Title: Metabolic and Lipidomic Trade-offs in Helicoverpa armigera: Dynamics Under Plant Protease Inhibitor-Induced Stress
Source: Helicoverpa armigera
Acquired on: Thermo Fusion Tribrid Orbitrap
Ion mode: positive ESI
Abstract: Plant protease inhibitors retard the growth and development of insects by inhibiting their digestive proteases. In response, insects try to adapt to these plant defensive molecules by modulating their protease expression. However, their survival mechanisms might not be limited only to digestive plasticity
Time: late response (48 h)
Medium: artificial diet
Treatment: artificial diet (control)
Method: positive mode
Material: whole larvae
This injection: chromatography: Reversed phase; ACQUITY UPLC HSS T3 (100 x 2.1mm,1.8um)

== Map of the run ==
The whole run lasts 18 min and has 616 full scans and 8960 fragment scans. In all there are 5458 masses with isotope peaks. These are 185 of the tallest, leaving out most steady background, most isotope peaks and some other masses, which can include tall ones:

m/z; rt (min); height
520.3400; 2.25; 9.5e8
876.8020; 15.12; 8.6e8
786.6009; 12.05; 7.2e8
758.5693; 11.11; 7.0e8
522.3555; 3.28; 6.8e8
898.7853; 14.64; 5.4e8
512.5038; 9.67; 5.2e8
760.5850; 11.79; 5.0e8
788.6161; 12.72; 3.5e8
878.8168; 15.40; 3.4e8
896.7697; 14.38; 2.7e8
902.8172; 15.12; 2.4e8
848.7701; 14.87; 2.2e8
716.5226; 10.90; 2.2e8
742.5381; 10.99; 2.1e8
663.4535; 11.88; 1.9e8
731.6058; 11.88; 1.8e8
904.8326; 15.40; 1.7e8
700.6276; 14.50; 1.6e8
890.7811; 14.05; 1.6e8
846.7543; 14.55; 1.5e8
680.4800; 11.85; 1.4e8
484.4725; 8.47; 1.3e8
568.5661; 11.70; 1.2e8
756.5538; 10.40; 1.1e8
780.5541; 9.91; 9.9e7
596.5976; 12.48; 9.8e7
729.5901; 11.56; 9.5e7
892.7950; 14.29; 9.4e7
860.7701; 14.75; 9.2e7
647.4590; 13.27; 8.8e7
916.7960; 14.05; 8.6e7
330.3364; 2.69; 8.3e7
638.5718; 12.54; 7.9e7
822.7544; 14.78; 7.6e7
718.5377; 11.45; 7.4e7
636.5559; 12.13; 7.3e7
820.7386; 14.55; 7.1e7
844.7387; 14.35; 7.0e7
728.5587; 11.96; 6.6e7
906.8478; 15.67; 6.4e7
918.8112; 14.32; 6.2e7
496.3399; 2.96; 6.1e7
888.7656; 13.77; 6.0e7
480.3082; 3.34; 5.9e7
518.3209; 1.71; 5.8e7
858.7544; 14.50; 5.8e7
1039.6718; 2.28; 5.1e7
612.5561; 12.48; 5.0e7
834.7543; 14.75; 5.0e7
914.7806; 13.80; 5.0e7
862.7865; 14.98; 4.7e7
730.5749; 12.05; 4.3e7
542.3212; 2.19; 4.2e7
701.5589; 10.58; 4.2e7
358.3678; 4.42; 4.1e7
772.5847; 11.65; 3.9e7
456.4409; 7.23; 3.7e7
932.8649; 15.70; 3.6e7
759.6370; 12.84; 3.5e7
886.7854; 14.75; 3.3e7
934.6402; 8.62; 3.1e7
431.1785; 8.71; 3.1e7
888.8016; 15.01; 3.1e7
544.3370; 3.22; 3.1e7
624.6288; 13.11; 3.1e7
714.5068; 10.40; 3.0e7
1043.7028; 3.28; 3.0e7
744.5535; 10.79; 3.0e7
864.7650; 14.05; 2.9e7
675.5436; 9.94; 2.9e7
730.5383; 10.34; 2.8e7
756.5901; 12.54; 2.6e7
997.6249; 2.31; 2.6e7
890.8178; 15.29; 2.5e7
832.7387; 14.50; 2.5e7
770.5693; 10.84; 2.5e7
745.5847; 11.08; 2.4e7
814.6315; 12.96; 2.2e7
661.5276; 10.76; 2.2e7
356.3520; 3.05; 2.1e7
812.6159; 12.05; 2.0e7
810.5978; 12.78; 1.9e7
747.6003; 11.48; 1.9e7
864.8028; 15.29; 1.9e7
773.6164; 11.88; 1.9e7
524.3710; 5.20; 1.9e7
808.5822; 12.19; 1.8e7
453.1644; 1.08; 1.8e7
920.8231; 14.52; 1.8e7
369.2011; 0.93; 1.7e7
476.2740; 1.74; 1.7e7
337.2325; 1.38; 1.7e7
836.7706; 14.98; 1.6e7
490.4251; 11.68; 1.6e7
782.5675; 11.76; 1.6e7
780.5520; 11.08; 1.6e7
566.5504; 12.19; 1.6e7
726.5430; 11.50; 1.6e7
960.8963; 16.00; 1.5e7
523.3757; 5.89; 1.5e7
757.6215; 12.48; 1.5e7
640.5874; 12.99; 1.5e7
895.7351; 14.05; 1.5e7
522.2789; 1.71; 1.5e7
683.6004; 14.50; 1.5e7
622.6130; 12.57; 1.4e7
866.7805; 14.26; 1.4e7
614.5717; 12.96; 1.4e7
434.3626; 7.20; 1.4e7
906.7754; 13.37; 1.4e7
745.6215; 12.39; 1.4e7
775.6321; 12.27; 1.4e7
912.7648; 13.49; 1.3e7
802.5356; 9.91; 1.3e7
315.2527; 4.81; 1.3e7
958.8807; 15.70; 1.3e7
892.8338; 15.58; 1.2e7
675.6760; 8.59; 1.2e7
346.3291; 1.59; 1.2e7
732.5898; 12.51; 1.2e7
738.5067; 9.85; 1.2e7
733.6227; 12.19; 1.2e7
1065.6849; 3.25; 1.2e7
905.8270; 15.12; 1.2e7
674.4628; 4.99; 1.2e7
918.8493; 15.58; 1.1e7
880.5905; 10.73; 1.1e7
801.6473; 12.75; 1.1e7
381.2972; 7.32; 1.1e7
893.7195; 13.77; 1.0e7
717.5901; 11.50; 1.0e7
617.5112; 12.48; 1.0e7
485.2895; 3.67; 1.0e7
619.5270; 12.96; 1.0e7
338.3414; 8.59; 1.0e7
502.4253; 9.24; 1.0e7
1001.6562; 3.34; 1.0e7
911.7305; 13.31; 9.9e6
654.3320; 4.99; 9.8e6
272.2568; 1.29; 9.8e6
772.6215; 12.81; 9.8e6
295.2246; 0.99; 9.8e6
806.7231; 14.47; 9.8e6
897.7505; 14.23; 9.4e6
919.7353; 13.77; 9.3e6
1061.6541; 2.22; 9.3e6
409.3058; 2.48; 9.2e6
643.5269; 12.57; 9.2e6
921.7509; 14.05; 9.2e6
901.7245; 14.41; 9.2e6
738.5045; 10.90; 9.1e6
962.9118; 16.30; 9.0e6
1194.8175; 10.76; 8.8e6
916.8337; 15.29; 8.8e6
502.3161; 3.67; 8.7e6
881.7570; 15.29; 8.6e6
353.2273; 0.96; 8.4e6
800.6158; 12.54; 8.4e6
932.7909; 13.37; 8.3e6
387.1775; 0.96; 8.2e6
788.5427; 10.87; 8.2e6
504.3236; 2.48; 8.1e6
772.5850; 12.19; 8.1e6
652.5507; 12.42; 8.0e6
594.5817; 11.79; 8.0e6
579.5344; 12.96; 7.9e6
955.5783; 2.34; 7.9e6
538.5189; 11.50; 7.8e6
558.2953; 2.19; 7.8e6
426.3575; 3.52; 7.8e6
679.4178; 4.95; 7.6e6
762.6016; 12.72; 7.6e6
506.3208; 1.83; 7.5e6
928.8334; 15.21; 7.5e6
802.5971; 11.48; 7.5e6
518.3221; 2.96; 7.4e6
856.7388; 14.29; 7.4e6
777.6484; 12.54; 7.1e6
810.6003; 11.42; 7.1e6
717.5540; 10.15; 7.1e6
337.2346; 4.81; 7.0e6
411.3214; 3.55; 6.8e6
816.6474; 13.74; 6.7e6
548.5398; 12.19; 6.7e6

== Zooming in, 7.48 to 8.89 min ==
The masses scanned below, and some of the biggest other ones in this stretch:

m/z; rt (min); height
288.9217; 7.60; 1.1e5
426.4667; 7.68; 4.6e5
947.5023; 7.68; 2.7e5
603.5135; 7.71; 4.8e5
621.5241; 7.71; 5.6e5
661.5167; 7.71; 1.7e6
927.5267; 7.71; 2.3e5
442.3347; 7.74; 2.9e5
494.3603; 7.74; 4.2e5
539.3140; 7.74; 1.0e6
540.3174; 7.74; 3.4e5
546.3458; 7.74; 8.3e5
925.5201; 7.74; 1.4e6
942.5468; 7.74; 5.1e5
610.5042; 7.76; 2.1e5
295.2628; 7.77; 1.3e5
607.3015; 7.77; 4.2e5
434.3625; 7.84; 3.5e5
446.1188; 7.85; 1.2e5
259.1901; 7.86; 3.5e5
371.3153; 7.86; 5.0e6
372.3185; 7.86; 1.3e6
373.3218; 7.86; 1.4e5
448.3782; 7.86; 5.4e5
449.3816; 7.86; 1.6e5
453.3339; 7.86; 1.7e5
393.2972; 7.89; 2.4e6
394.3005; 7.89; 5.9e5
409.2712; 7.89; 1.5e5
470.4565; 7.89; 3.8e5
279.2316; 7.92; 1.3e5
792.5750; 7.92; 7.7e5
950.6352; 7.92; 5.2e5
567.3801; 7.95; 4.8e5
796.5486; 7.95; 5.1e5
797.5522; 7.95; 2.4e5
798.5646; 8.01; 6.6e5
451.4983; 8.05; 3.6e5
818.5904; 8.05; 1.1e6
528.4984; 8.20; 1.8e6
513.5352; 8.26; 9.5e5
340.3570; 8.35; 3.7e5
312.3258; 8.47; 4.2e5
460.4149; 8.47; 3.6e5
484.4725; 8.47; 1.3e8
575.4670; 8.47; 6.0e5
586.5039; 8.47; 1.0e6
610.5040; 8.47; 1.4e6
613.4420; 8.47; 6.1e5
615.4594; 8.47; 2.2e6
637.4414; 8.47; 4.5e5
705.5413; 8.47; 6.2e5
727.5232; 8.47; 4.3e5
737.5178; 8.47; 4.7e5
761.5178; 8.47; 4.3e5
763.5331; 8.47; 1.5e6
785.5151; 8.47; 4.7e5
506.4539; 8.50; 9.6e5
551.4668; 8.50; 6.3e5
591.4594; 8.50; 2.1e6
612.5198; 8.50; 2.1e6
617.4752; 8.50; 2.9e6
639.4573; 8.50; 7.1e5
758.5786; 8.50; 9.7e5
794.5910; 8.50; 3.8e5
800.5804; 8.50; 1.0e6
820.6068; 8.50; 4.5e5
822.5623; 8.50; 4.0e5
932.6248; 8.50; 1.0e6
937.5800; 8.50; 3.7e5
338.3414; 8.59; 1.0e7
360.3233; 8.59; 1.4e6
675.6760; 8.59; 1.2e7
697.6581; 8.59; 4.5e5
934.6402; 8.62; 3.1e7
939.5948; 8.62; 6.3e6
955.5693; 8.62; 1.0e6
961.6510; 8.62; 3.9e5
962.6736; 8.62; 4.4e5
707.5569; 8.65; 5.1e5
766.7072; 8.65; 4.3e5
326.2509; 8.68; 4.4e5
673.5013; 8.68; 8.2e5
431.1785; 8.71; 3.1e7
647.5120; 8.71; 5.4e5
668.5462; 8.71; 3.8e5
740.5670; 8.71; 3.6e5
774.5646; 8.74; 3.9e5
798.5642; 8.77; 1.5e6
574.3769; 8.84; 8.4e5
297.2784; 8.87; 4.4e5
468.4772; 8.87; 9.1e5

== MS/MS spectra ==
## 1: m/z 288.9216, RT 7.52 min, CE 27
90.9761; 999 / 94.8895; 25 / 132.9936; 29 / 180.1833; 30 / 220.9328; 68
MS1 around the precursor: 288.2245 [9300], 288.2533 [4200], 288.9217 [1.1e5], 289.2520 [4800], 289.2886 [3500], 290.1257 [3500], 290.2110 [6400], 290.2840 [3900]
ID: Likely inorganic or metal-containing ion. (p = 0.65)

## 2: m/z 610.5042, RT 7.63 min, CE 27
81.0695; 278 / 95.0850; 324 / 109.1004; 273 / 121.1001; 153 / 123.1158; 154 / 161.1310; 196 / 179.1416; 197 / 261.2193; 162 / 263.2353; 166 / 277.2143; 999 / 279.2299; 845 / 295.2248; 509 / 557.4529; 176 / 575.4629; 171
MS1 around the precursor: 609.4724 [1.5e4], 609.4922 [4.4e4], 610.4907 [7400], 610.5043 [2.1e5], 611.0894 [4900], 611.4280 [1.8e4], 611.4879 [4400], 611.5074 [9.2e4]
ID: Ion C36H68NO6+, likely [M+NH4]+ of C36H64O6; structure open. (p = 0.71).
Peak assignments:
  81.0695 C6H9+
  95.0850 C7H11+
  109.1004 C8H13+
  121.1001 C9H13+
  123.1158 C9H15+
  161.1310 C12H17+
  179.1416 C12H19O+
  261.2193 C18H29O+
  263.2353 C18H31O+
  277.2143 C18H29O2+
  279.2299 C18H31O2+
  295.2248 C18H31O3+
  557.4529 C36H61O4+ (2 H2O + NH3 lost)
  575.4629 C36H63O5+ (H2O + NH3 lost)

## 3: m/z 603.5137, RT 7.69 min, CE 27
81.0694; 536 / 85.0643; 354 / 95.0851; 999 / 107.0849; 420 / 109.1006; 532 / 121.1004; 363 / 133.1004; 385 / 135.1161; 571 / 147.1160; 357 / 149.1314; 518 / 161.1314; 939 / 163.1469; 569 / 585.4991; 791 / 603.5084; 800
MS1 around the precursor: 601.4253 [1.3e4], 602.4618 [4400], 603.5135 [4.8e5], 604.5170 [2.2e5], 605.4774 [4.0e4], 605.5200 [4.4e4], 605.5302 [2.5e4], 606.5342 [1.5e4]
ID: Level 4: C42H67O2+.
Peak assignments:
  81.0694 C6H9+
  85.0643 C5H9O+
  95.0851 C7H11+
  107.0849 C8H11+
  109.1006 C8H13+
  121.1004 C9H13+
  133.1004 C10H13+
  135.1161 C10H15+
  147.1160 C11H15+
  149.1314 C11H17+
  161.1314 C12H17+
  163.1469 C12H19+
  585.4991 C42H65O+ (H2O lost)
  603.5084 C42H67O2+ precursor

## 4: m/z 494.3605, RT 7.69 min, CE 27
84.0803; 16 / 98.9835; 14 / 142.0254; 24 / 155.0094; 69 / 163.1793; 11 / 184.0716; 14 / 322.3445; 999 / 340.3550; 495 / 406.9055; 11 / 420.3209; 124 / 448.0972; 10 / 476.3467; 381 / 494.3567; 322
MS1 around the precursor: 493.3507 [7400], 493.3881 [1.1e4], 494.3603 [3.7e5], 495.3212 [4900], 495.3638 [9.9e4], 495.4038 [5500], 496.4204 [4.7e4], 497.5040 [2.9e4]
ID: Lipid LPE O-20:1 (C25H52NO6P, [M+H]+); chains and positions are not fixed. (p = 0.91).
Peak assignments:
  155.0094 C3H8O5P+
  322.3445 C22H44N+
  340.3550 C22H46NO+
  420.3209 C22H47NO4P+ (C3H6O2 lost)
  476.3467 C25H51NO5P+ (H2O lost)
  494.3567 C25H53NO6P+ precursor

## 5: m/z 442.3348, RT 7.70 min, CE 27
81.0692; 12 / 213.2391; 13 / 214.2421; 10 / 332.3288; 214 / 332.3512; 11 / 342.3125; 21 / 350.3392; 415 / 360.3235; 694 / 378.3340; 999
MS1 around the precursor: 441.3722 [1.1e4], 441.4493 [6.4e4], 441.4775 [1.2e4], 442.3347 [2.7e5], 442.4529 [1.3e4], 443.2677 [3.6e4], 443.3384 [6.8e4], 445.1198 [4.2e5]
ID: Best formula C25H47NO3S as [M+H]+; not identified further.
Peak assignments:
  332.3288 C23H42N+
  350.3392 C23H44NO+ (C2H4O2S lost)
  360.3235 C24H42NO+
  378.3340 C24H44NO2+ (CH4OS lost)

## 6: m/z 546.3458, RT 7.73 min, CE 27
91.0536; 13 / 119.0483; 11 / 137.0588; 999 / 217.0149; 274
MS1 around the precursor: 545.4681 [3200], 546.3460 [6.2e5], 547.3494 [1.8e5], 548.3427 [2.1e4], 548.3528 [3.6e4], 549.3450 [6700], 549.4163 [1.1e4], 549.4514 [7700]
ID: Ion C28H52NO7S+, likely [M+NH4]+ of C28H48O7S; structure open. (p = 0.98).
Peak assignments:
  137.0588 C8H9O2+
  217.0149 C8H9O5S+

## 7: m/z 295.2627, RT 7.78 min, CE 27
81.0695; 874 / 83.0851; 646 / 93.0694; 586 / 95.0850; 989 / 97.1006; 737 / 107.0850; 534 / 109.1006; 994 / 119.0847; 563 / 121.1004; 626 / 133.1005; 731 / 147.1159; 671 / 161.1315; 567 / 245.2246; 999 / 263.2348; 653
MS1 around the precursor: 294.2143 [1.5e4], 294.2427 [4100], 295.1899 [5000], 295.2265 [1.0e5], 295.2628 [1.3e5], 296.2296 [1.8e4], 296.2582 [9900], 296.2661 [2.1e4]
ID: Ion formula C19H35O2+; adduct and structure open. (p = 1.00).
Peak assignments:
  81.0695 C6H9+
  83.0851 C6H11+
  93.0694 C7H9+
  95.0850 C7H11+
  97.1006 C7H13+
  107.0850 C8H11+
  109.1006 C8H13+
  119.0847 C9H11+
  121.1004 C9H13+
  133.1005 C10H13+
  147.1159 C11H15+
  161.1315 C12H17+
  245.2246 C18H29+
  263.2348 C18H31O+ (CH4O lost)

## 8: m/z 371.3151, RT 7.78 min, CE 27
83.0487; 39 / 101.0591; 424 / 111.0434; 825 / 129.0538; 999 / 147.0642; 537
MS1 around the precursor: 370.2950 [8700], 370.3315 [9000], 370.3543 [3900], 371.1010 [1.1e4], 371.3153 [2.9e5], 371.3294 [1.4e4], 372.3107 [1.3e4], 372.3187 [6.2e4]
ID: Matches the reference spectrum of Di(2-ethylhexyl) adipate. Formula C22H42O4, ion [M+H]+, structure CCCCC(CC)COC(=O)CCCCC(=O)OCC(CC)CCCC.
Peak assignments:
  83.0487 C5H7O+
  101.0591 C5H9O2+
  111.0434 C6H7O2+
  129.0538 C6H9O3+
  147.0642 C6H11O4+

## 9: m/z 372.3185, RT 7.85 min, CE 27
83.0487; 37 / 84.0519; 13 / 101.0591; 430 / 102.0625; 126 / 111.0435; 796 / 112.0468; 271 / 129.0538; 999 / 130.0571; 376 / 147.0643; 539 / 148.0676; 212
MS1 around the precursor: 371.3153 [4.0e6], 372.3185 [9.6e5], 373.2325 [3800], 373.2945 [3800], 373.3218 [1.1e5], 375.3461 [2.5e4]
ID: Likely Di(2-ethylhexyl) adipate, CCCCC(CC)COC(=O)CCCCC(=O)OCC(CC)CCCC (C22H42O4, [M+H]+). What was isolated is the M+1 isotope of that ion. (p = 0.70)

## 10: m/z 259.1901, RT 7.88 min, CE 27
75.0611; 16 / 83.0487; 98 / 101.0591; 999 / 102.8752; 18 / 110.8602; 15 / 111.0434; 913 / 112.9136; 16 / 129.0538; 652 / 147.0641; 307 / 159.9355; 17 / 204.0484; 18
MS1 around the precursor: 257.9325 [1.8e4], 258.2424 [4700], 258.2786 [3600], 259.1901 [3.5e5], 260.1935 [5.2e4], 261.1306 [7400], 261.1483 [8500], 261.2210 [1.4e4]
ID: [M+H]+ of C14H26O4; probably Mono(2-ethylhexyl) adipate, CCCCC(CC)COC(=O)CCCCC(=O)O or a near isomer. (p = 0.81).
Peak assignments:
  83.0487 C5H7O+
  101.0591 C5H9O2+
  111.0434 C6H7O2+
  129.0538 C6H9O3+
  147.0641 C6H11O4+
Candidates for C14H26O4 [M+H]+, with the chance of each:
  Mono(2-ethylhexyl) adipate, CCCCC(CC)COC(=O)CCCCC(=O)O (40%)
  Diisobutyl adipate, CC(C)COC(=O)CCCCC(=O)OCC(C)C (4%)
  none of these (56%)

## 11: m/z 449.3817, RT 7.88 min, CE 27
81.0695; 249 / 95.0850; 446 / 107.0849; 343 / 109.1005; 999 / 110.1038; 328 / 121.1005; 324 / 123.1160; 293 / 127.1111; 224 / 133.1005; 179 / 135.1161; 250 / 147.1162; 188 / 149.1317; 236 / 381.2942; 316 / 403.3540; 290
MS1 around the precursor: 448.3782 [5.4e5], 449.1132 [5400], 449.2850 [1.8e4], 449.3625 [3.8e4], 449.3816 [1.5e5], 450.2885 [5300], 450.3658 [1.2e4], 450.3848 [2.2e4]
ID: Ion C28H50NO3+, likely [M+NH4]+ of C28H46O3; structure open. What was isolated is the M+1 isotope of that ion. (p = 0.82)

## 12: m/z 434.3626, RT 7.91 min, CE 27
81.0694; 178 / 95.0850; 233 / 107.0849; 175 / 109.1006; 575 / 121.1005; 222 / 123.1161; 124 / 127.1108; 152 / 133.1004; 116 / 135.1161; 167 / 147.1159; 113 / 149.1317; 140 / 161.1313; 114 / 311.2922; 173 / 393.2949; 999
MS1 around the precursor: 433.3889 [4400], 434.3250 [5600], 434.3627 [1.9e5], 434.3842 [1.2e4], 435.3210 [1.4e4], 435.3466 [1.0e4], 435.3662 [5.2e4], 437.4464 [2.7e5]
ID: Ion C27H48NO3+, likely [M+NH4]+ of C27H44O3; structure open. (p = 0.72).
Peak assignments:
  81.0694 C6H9+
  95.0850 C7H11+
  107.0849 C8H11+
  109.1006 C8H13+
  121.1005 C9H13+
  123.1161 C9H15+
  127.1108 C8H15O+
  133.1004 C10H13+
  135.1161 C10H15+
  147.1159 C11H15+
  149.1317 C11H17+
  161.1313 C12H17+
  311.2922 C20H39O2+
Candidates for C27H44O3 [M+NH4]+, with the chance of each:
  Secalciferol, C=C1CCC(O)CC1=CC=C1CCCC2(C)C1CCC2C(C)CCC(O)C(C)(C)O (10%)
  none of these (90%)

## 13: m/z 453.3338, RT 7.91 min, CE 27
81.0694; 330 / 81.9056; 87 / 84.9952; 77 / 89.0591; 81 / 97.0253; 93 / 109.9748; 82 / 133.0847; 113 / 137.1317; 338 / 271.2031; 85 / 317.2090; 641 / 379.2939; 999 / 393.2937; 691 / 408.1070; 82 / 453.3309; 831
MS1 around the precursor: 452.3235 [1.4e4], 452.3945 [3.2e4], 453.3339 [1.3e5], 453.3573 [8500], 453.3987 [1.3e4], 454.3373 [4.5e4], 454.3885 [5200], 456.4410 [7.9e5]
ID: Ion C28H46NaO3+, likely [M+Na]+ of C28H46O3; structure open. This ion alone may not settle the call. (p = 0.82).
Peak assignments:
  81.0694 C6H9+
  97.0253 C3H6NaO2+
  137.1317 C10H17+
  271.2031 C19H27O+
  317.2090 C20H29O3+
  379.2939 C25H40NaO+ (C3H6O2 lost)
  453.3309 C28H46NaO3+ precursor

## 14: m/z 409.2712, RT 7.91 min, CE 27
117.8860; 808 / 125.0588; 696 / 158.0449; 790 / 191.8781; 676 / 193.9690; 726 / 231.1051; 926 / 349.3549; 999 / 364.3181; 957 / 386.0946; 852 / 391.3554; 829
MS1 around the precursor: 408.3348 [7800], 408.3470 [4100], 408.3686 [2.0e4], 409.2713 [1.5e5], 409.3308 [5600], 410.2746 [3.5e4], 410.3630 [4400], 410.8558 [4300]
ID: Elutes with scan 8, and the two masses fit one molecule, C22H42O4, as [M+H]+ there and [M+K]+ here. The ion is then C22H42KO4+.

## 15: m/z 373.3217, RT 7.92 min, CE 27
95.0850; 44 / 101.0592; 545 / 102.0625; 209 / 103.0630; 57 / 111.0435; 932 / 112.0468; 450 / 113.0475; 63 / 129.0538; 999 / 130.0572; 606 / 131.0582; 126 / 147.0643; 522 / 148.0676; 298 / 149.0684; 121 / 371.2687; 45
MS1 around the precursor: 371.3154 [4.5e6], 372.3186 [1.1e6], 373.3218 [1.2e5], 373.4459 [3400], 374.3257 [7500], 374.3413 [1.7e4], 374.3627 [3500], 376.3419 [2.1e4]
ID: By mass alone: 129.0538 C6H9O3+, 111.0435 C6H7O2+, 101.0592 C5H9O2+.

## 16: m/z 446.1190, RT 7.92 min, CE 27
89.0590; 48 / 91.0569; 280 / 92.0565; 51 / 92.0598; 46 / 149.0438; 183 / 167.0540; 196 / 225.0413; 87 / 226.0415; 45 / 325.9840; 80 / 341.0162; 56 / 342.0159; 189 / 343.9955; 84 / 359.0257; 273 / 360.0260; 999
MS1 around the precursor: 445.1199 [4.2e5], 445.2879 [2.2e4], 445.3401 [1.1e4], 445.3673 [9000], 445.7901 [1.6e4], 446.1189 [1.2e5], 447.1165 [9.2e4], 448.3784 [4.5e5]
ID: Likely siloxane background ion. A better scan would help confirm this. (p = 0.93)

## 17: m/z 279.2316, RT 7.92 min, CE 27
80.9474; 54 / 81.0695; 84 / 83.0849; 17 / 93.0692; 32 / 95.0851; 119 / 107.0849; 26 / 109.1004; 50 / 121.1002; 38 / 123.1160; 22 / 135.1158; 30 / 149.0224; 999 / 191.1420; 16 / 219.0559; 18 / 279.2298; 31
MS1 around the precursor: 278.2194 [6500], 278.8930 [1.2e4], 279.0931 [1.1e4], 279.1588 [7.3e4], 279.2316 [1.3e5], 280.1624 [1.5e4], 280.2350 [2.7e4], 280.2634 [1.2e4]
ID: Ion formula C18H31O2+; adduct and structure open. Some main peaks are unassigned, so the spectrum may be mixed.

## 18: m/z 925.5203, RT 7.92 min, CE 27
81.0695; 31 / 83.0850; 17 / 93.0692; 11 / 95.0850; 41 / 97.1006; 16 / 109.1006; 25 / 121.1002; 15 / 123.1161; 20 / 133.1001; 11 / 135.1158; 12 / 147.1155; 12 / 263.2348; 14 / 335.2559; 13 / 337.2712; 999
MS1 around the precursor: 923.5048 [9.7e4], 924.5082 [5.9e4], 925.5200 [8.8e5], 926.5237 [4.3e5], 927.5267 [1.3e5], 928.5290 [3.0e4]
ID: [M+H]+ of C45H82O15P2; probably DLCL 36:4, CCCCCC=CC=CCCCCCCCCC(=O)OCC(O)COP(=O)(O)OCC(O)COP(=O)(O)OCC(O)COC(=O)CCCCCCCCC=CC=CCCCCC or a near isomer. (p = 0.74).
Peak assignments:
  95.0850 C7H11+
  337.2712 C21H37O3+
Candidates for C45H82O15P2 [M+H]+, with the chance of each:
  DLCL 36:4, CCCCCC=CC=CCCCCCCCCC(=O)OCC(O)COP(=O)(O)OCC(O)COP(=O)(O)OCC(O)COC(=O)CCCCCCCCC=CC=CCCCCC (40%)
  none of these (60%)

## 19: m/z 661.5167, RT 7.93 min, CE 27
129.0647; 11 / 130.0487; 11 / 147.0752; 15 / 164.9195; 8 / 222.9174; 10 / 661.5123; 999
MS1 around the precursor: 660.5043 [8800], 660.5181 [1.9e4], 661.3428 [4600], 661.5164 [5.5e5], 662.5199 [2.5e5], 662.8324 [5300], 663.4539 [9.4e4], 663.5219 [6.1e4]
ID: Tentative composition C39H69N2O6+. A better scan would help confirm this. (p = 0.88).
Peak assignments:
  129.0647 C5H9N2O2+
  130.0487 C5H8NO3+
  147.0752 C5H11N2O3+
  661.5123 C39H69N2O6+ precursor

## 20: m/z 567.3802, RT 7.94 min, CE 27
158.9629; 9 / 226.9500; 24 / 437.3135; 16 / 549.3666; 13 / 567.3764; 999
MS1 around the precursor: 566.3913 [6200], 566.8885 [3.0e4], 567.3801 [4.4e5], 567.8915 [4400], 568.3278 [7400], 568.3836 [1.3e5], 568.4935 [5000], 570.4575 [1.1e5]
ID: Ion formula C29H56N2NaO5S+; adduct and structure open. This ion alone may not settle the call.

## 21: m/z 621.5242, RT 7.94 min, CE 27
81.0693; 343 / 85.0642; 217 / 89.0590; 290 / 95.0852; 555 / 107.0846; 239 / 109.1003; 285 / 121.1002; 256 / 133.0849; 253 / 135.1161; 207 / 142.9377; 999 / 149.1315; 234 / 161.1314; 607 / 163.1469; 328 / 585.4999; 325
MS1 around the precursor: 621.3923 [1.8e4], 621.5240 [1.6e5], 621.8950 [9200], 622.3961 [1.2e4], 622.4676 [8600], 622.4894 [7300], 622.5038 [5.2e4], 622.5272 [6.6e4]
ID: Losses from the precursor: 2 H2O to 585.4999. By mass alone: 163.1469 C12H19+, 161.1314 C12H17+, 149.1315 C11H17+, 135.1161 C10H15+, 121.1002 C9H13+, 109.1003 C8H13+, 107.0846 C8H11+, 95.0852 C7H11+, 89.0590 C4H9O2+, 85.0642 C5H9O+, 81.0693 C6H9+. Commonly read as 89.0590 (polyethylene glycol unit), though other structures fit.

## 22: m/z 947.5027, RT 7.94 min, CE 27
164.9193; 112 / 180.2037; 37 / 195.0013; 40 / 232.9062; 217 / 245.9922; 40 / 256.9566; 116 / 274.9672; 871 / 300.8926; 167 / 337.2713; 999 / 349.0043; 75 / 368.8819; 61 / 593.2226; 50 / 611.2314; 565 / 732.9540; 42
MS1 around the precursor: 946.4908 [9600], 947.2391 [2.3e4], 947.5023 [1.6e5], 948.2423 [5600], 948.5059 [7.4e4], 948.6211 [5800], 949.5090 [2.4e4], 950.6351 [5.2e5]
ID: Comes out with scan 18, and the two masses fit one molecule, C45H82O15P2, as [M+H]+ there and [M+Na]+ here. Without that clue: [M+Na]+ of C45H82O15P2; a weak lead is CCCCCC=CCC=CCCCCCCCC(=O)OCC(O)COP(=O)(O)OCC(O)COP(=O)(O)OCC(O)COC(=O)CCCCCCCC=CCC=CCCCCC or something close to it. (p = 0.65).
Peak assignments:
  256.9566 C3H8NaO8P2+
  274.9672 C3H10NaO9P2+
  337.2713 C21H37O3+
  611.2314 C24H46NaO12P2+

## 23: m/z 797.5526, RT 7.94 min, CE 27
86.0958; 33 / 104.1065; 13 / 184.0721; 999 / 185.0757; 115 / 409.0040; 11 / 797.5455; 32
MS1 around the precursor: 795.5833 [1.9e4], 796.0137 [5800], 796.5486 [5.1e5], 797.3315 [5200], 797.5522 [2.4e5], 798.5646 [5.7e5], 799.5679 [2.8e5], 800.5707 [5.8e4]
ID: Probably PC 36:5;O, C44H78NO9P, as [M+H]+. What was isolated is the M+1 isotope of that ion. (p = 0.75)

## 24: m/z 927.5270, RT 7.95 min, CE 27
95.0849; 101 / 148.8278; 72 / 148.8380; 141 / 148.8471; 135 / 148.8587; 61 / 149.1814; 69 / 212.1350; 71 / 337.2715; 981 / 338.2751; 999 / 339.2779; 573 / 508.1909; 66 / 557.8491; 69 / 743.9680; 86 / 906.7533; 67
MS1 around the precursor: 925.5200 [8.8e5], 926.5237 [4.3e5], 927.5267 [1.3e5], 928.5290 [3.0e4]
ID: Tentative composition C45H83O15P2+. (p = 0.82) Likely class: Glycerophospholipids. What was isolated is the M+2 isotope of that ion.

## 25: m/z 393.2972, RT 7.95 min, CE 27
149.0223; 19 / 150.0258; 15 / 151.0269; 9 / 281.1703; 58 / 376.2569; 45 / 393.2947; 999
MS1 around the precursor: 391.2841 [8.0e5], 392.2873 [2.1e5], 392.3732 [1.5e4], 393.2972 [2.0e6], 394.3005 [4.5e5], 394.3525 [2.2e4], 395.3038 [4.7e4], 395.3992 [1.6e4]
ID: Elutes with scan 8, and together they fit one molecule, C22H42O4, as [M+H]+ there and [M+Na]+ here. [M+Na]+ of C22H42O4; probably Di(2-ethylhexyl) adipate, CCCCC(CC)COC(=O)CCCCC(=O)OCC(CC)CCCC or a near isomer.

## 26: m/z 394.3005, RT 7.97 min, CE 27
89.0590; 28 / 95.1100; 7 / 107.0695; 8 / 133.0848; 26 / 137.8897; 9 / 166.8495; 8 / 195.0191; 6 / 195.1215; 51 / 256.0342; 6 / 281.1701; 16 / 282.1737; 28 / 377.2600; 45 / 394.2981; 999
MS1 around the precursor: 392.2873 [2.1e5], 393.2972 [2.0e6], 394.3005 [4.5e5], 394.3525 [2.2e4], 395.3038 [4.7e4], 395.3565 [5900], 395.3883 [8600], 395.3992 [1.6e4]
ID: Ion formula C22H42NaO4+; adduct and structure open. What was isolated is the M+1 isotope of that ion.

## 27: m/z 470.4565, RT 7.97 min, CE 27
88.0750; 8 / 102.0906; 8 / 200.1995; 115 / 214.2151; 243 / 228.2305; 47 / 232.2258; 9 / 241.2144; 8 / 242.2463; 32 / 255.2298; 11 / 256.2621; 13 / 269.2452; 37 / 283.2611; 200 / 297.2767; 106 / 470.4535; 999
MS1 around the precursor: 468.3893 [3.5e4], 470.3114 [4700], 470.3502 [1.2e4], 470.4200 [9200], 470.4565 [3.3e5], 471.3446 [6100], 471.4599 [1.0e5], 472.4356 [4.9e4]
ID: Tentatively the lipid Cer 29:0;O2 (C29H59NO3, [M+H]+). A better scan would help confirm this. (p = 0.51).
Peak assignments:
  200.1995 C12H26NO+
  214.2151 C13H28NO+
  228.2305 C14H30NO+
  242.2463 C15H32NO+
  255.2298 C16H31O2+
  256.2621 C16H34NO+
  269.2452 C17H33O2+
  283.2611 C18H35O2+
  297.2767 C19H37O2+
  470.4535 C29H60NO3+ precursor

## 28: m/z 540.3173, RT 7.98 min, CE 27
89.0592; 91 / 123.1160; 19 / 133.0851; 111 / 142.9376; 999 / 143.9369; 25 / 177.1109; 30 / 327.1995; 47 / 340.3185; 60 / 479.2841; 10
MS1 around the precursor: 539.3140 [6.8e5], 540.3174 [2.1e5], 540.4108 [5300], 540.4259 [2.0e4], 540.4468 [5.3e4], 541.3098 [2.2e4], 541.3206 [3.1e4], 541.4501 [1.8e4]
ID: By mass alone: 133.0851 C6H13O3+, 89.0592 C4H9O2+.

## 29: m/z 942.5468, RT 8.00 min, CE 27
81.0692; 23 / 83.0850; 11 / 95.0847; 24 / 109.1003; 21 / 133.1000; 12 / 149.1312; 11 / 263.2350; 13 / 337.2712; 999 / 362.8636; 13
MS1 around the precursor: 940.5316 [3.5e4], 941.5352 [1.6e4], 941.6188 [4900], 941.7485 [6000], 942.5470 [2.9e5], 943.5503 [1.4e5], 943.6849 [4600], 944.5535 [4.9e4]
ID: Comes out with scan 18, and together they fit one molecule, C45H82O15P2, as [M+H]+ there and [M+NH4]+ here. The ion is then C45H86NO15P2+.
Peak assignments:
  337.2712 C21H37O3+

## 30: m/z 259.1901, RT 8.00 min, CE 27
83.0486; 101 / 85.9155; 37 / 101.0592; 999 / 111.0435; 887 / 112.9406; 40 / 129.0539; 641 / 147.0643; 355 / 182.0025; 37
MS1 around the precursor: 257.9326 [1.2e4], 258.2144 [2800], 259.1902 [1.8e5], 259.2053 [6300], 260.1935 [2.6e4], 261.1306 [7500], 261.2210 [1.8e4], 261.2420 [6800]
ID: [M+H]+ of C14H26O4; probably Mono(2-ethylhexyl) adipate, CCCCC(CC)COC(=O)CCCCC(=O)O or a near isomer. (p = 0.81). Likely class: Fatty Acyls.
Peak assignments:
  83.0486 C5H7O+
  101.0592 C5H9O2+
  111.0435 C6H7O2+
  129.0539 C6H9O3+
  147.0643 C6H11O4+
Candidates for C14H26O4 [M+H]+, with the chance of each:
  Mono(2-ethylhexyl) adipate, CCCCC(CC)COC(=O)CCCCC(=O)O (40%)
  Diisobutyl adipate, CC(C)COC(=O)CCCCC(=O)OCC(C)C (4%)
  none of these (56%)

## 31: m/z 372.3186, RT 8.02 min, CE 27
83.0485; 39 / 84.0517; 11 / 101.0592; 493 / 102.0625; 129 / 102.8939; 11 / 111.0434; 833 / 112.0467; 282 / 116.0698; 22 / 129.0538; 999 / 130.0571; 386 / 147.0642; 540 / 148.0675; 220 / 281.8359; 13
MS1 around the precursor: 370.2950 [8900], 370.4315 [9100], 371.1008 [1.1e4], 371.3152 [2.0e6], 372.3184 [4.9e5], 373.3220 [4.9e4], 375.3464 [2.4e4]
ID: Likely Di(2-ethylhexyl) adipate, CCCCC(CC)COC(=O)CCCCC(=O)OCC(CC)CCCC (C22H42O4, [M+H]+). What was isolated is the M+1 isotope of that ion. (p = 0.70)

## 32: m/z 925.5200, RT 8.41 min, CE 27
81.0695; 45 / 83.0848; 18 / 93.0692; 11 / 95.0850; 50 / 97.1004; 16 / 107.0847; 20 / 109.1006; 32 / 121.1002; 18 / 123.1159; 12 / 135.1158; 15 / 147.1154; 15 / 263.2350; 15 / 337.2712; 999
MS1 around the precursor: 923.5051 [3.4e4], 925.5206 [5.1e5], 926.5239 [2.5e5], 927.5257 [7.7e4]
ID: [M+H]+ of C45H82O15P2; probably DLCL 36:4, CCCCCC=CC=CCCCCCCCCC(=O)OCC(O)COP(=O)(O)OCC(O)COP(=O)(O)OCC(O)COC(=O)CCCCCCCCC=CC=CCCCCC or a near isomer. (p = 0.74).
Peak assignments:
  81.0695 C6H9+
  95.0850 C7H11+
  337.2712 C21H37O3+
Candidates for C45H82O15P2 [M+H]+, with the chance of each:
  DLCL 36:4, CCCCCC=CC=CCCCCCCCCC(=O)OCC(O)COP(=O)(O)OCC(O)COP(=O)(O)OCC(O)COC(=O)CCCCCCCCC=CC=CCCCCC (40%)
  none of these (60%)

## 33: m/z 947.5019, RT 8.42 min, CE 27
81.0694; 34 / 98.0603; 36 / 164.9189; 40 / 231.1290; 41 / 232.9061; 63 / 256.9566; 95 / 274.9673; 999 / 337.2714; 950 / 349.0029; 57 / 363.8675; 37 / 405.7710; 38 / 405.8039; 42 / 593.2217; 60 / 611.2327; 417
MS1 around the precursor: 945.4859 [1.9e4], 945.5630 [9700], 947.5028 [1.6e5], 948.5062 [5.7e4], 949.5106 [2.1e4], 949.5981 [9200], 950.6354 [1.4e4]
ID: This mass peaks at the same time as that of scan 18, and the two masses fit one molecule, C45H82O15P2, as [M+H]+ there and [M+Na]+ here. Going by this scan only: [M+Na]+ of C45H82O15P2; a weak lead is CCCCCC=CCC=CCCCCCCCC(=O)OCC(O)COP(=O)(O)OCC(O)COP(=O)(O)OCC(O)COC(=O)CCCCCCCC=CCC=CCCCCC or something close to it. (p = 0.65).
Peak assignments:
  256.9566 C3H8NaO8P2+
  274.9673 C3H10NaO9P2+
  337.2714 C21H37O3+

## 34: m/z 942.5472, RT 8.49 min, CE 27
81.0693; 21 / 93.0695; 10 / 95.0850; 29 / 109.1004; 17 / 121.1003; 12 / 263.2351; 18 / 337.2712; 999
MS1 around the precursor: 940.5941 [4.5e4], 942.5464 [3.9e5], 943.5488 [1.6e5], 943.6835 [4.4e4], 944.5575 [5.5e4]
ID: This mass peaks at the same time as that of scan 18, and together they fit one molecule, C45H82O15P2, as [M+H]+ there and [M+NH4]+ here. So this ion is probably C45H86NO15P2+.
Peak assignments:
  337.2712 C21H37O3+

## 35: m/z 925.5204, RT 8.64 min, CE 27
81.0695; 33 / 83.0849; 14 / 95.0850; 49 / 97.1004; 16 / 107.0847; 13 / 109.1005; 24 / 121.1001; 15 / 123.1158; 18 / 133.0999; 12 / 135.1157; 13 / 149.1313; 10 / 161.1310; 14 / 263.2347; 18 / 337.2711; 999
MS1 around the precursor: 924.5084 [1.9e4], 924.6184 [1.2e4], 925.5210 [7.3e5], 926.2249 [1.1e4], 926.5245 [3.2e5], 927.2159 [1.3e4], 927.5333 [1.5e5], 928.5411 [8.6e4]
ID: [M+H]+ of C45H82O15P2; probably DLCL 36:4, CCCCCC=CC=CCCCCCCCCC(=O)OCC(O)COP(=O)(O)OCC(O)COP(=O)(O)OCC(O)COC(=O)CCCCCCCCC=CC=CCCCCC or a near isomer. (p = 0.74).
Peak assignments:
  95.0850 C7H11+
  337.2711 C21H37O3+
Candidates for C45H82O15P2 [M+H]+, with the chance of each:
  DLCL 36:4, CCCCCC=CC=CCCCCCCCCC(=O)OCC(O)COP(=O)(O)OCC(O)COP(=O)(O)OCC(O)COC(=O)CCCCCCCCC=CC=CCCCCC (40%)
  none of these (60%)

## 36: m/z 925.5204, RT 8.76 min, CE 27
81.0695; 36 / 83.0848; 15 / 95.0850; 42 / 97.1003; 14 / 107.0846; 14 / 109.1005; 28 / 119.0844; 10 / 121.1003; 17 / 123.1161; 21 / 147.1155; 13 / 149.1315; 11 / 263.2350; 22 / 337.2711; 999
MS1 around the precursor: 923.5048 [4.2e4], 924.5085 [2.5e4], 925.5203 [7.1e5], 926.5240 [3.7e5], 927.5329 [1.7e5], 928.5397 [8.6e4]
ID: [M+H]+ of C45H82O15P2; probably DLCL 36:4, CCCCCC=CC=CCCCCCCCCC(=O)OCC(O)COP(=O)(O)OCC(O)COP(=O)(O)OCC(O)COC(=O)CCCCCCCCC=CC=CCCCCC or a near isomer. (p = 0.74). Likely class: Glycerophospholipids.
Peak assignments:
  95.0850 C7H11+
  337.2711 C21H37O3+
Candidates for C45H82O15P2 [M+H]+, with the chance of each:
  DLCL 36:4, CCCCCC=CC=CCCCCCCCCC(=O)OCC(O)COP(=O)(O)OCC(O)COP(=O)(O)OCC(O)COC(=O)CCCCCCCCC=CC=CCCCCC (40%)
  none of these (60%)

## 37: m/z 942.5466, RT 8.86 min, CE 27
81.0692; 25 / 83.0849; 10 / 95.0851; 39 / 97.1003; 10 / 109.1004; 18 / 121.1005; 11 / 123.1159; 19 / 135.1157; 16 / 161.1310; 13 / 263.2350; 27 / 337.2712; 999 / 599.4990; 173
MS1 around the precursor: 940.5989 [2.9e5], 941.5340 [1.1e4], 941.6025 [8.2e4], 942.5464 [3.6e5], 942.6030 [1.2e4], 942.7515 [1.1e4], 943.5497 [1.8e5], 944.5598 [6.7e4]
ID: This mass peaks at the same time as that of scan 18, and together they fit one molecule, C45H82O15P2, as [M+H]+ there and [M+NH4]+ here. That would make the ion C45H86NO15P2+.
Peak assignments:
  337.2712 C21H37O3+
  599.4990 C39H67O4+

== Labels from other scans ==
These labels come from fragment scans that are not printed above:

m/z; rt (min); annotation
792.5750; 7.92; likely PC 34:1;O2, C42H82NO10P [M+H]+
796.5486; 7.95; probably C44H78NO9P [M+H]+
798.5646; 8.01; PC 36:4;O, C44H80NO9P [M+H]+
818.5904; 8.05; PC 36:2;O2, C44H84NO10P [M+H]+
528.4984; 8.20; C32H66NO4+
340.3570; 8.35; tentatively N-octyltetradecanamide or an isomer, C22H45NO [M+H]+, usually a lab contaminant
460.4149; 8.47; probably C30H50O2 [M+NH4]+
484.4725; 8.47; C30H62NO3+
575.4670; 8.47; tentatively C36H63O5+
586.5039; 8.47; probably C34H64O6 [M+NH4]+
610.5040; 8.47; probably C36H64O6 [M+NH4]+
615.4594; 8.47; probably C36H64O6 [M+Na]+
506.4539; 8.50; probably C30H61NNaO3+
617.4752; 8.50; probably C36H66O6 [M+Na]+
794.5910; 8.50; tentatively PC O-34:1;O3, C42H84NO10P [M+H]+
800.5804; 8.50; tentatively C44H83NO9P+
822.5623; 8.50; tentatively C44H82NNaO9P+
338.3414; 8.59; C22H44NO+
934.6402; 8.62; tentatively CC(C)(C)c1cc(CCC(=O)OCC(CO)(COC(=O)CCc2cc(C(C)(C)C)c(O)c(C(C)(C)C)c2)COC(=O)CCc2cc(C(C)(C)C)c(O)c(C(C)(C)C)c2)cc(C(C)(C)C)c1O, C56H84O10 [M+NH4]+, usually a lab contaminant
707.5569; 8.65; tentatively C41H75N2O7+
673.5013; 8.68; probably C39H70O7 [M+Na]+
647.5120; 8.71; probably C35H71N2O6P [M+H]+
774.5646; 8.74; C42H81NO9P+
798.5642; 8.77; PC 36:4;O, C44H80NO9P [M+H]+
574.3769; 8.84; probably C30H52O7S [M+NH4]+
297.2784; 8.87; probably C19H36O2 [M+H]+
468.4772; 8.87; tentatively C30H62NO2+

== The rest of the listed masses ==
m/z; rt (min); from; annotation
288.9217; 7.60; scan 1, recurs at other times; probably an inorganic or metal-containing ion (perhaps background, or a peak's tail)
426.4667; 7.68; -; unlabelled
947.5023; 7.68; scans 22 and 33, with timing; tentatively CCCCCC=CCC=CCCCCCCCC(=O)OCC(O)COP(=O)(O)OCC(O)COP(=O)(O)OCC(O)COC(=O)CCCCCCCC=CCC=CCCCCC or an isomer, C45H82O15P2 [M+Na]+, though it may just be [M+Na]+ of the molecule that gives 925.5201 (likely DLCL 36:4 or an isomer)
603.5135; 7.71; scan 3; C42H67O2+
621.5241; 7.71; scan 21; unlabelled
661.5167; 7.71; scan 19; tentatively C39H69N2O6+
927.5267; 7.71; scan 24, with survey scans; probably an isotope peak of 925.5201
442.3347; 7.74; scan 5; probably C25H47NO3S [M+H]+
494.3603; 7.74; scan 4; LPE O-20:1, C25H52NO6P [M+H]+
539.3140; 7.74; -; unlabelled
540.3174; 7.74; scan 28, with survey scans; probably an isotope peak of 539.3140
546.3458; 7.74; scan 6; probably C28H48O7S [M+NH4]+
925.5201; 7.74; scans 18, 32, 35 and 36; likely DLCL 36:4 or an isomer, C45H82O15P2 [M+H]+
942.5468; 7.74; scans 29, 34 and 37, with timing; probably [M+NH4]+ of the molecule that gives 925.5201 (likely DLCL 36:4 or an isomer)
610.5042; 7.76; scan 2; probably C36H64O6 [M+NH4]+
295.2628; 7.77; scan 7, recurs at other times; C19H35O2+ (perhaps background, or a peak's tail)
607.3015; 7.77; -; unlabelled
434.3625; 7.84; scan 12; probably C27H44O3 [M+NH4]+
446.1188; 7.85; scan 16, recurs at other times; probably a siloxane background ion (perhaps background, or a peak's tail)
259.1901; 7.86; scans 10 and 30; likely Mono(2-ethylhexyl) adipate or an isomer, C14H26O4 [M+H]+, usually a lab contaminant
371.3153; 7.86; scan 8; putatively Di(2-ethylhexyl) adipate, C22H42O4 [M+H]+, usually a lab contaminant
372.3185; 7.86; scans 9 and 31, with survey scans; probably an isotope peak of 371.3153
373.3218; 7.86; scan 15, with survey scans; probably an isotope peak of 371.3153
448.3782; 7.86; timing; probably [M+NH4]+ of the molecule that gives 453.3339 (C28H46O3)
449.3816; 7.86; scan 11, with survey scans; probably an isotope peak of 448.3782
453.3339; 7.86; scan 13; probably C28H46O3 [M+Na]+
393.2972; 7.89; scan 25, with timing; probably [M+Na]+ of the molecule that gives 371.3153 (putatively Di(2-ethylhexyl) adipate), usually a lab contaminant
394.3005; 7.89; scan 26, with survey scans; probably an isotope peak of 393.2972
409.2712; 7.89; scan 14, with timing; probably [M+K]+ of the molecule that gives 371.3153 (putatively Di(2-ethylhexyl) adipate), usually a lab contaminant
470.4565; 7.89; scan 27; tentatively Cer 29:0;O2, C29H59NO3 [M+H]+
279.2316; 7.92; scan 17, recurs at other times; probably C18H31O2+ (the spectrum may be mixed) (perhaps background, or a peak's tail)
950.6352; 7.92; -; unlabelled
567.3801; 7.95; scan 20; probably C29H56N2NaO5S+
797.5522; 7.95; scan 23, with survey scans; probably an isotope peak of 796.5486
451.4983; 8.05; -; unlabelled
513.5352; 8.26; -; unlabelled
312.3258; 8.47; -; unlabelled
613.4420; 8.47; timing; probably [M+2Na-H]+ of the molecule that gives 586.5039 (C34H64O6)
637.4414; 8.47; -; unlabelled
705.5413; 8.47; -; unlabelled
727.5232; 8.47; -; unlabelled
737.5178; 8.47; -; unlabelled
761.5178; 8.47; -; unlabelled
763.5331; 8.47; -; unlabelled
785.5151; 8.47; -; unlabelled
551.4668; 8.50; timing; probably [M+H-H2O]+ of the molecule that gives 586.5039 (C34H64O6)
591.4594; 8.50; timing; probably [M+Na]+ of the molecule that gives 586.5039 (C34H64O6)
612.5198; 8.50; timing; probably [M+NH4]+ of the molecule that gives 617.4752 (C36H66O6)
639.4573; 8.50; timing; probably [M+2Na-H]+ of the molecule that gives 617.4752 (C36H66O6)
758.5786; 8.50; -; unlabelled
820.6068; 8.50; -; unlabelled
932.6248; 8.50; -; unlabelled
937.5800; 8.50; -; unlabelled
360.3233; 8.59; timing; probably [M+Na]+ of the molecule that gives 338.3414 (C22H43NO)
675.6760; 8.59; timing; probably [2M+H]+ of the molecule that gives 338.3414 (C22H43NO)
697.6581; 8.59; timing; probably [2M+Na]+ of the molecule that gives 338.3414 (C22H43NO)
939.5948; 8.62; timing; probably [M+Na]+ of the molecule that gives 934.6402 (C56H84O10), usually a lab contaminant
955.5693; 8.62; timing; probably [M+K]+ of the molecule that gives 934.6402 (C56H84O10), usually a lab contaminant
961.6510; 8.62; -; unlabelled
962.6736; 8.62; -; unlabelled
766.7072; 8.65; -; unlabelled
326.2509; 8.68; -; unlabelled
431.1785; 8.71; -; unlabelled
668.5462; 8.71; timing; probably [M+NH4]+ of the molecule that gives 673.5013 (C39H70O7)
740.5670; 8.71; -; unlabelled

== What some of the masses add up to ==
- At 7.74 min, 2 masses probably come from one molecule, likely DLCL 36:4 or an isomer (C45H82O15P2): 925.5201 [M+H]+ and 942.5468 [M+NH4]+.
- At 7.86 min, 3 masses probably come from one molecule, putatively Di(2-ethylhexyl) adipate (C22H42O4), usually a lab contaminant: 371.3153 [M+H]+, 393.2972 [M+Na]+ and 409.2712 [M+K]+.
- At 7.86 min, 2 masses probably come from one molecule, C28H46O3: 453.3339 [M+Na]+ and 448.3782 [M+NH4]+.
- At 8.47 min, 4 masses probably come from one molecule, C34H64O6: 586.5039 [M+NH4]+, 591.4594 [M+Na]+, 551.4668 [M+H-H2O]+ and 613.4420 [M+2Na-H]+.
- At 8.50 min, 3 masses probably come from one molecule, C36H66O6: 617.4752 [M+Na]+, 612.5198 [M+NH4]+ and 639.4573 [M+2Na-H]+.
- At 8.59 min, 4 masses probably come from one molecule, C22H43NO: 338.3414 [M+H]+, 360.3233 [M+Na]+, 675.6760 [2M+H]+ and 697.6581 [2M+Na]+.
- At 8.62 min, 3 masses probably come from one molecule, tentatively CC(C)(C)c1cc(CCC(=O)OCC(CO)(COC(=O)CCc2cc(C(C)(C)C)c(O)c(C(C)(C)C)c2)COC(=O)CCc2cc(C(C)(C)C)c(O)c(C(C)(C)C)c2)cc(C(C)(C)C)c1O (C56H84O10), usually a lab contaminant: 934.6402 [M+NH4]+, 939.5948 [M+Na]+ and 955.5693 [M+K]+.
- At 8.68 min, 2 masses probably come from one molecule, C39H70O7: 673.5013 [M+Na]+ and 668.5462 [M+NH4]+.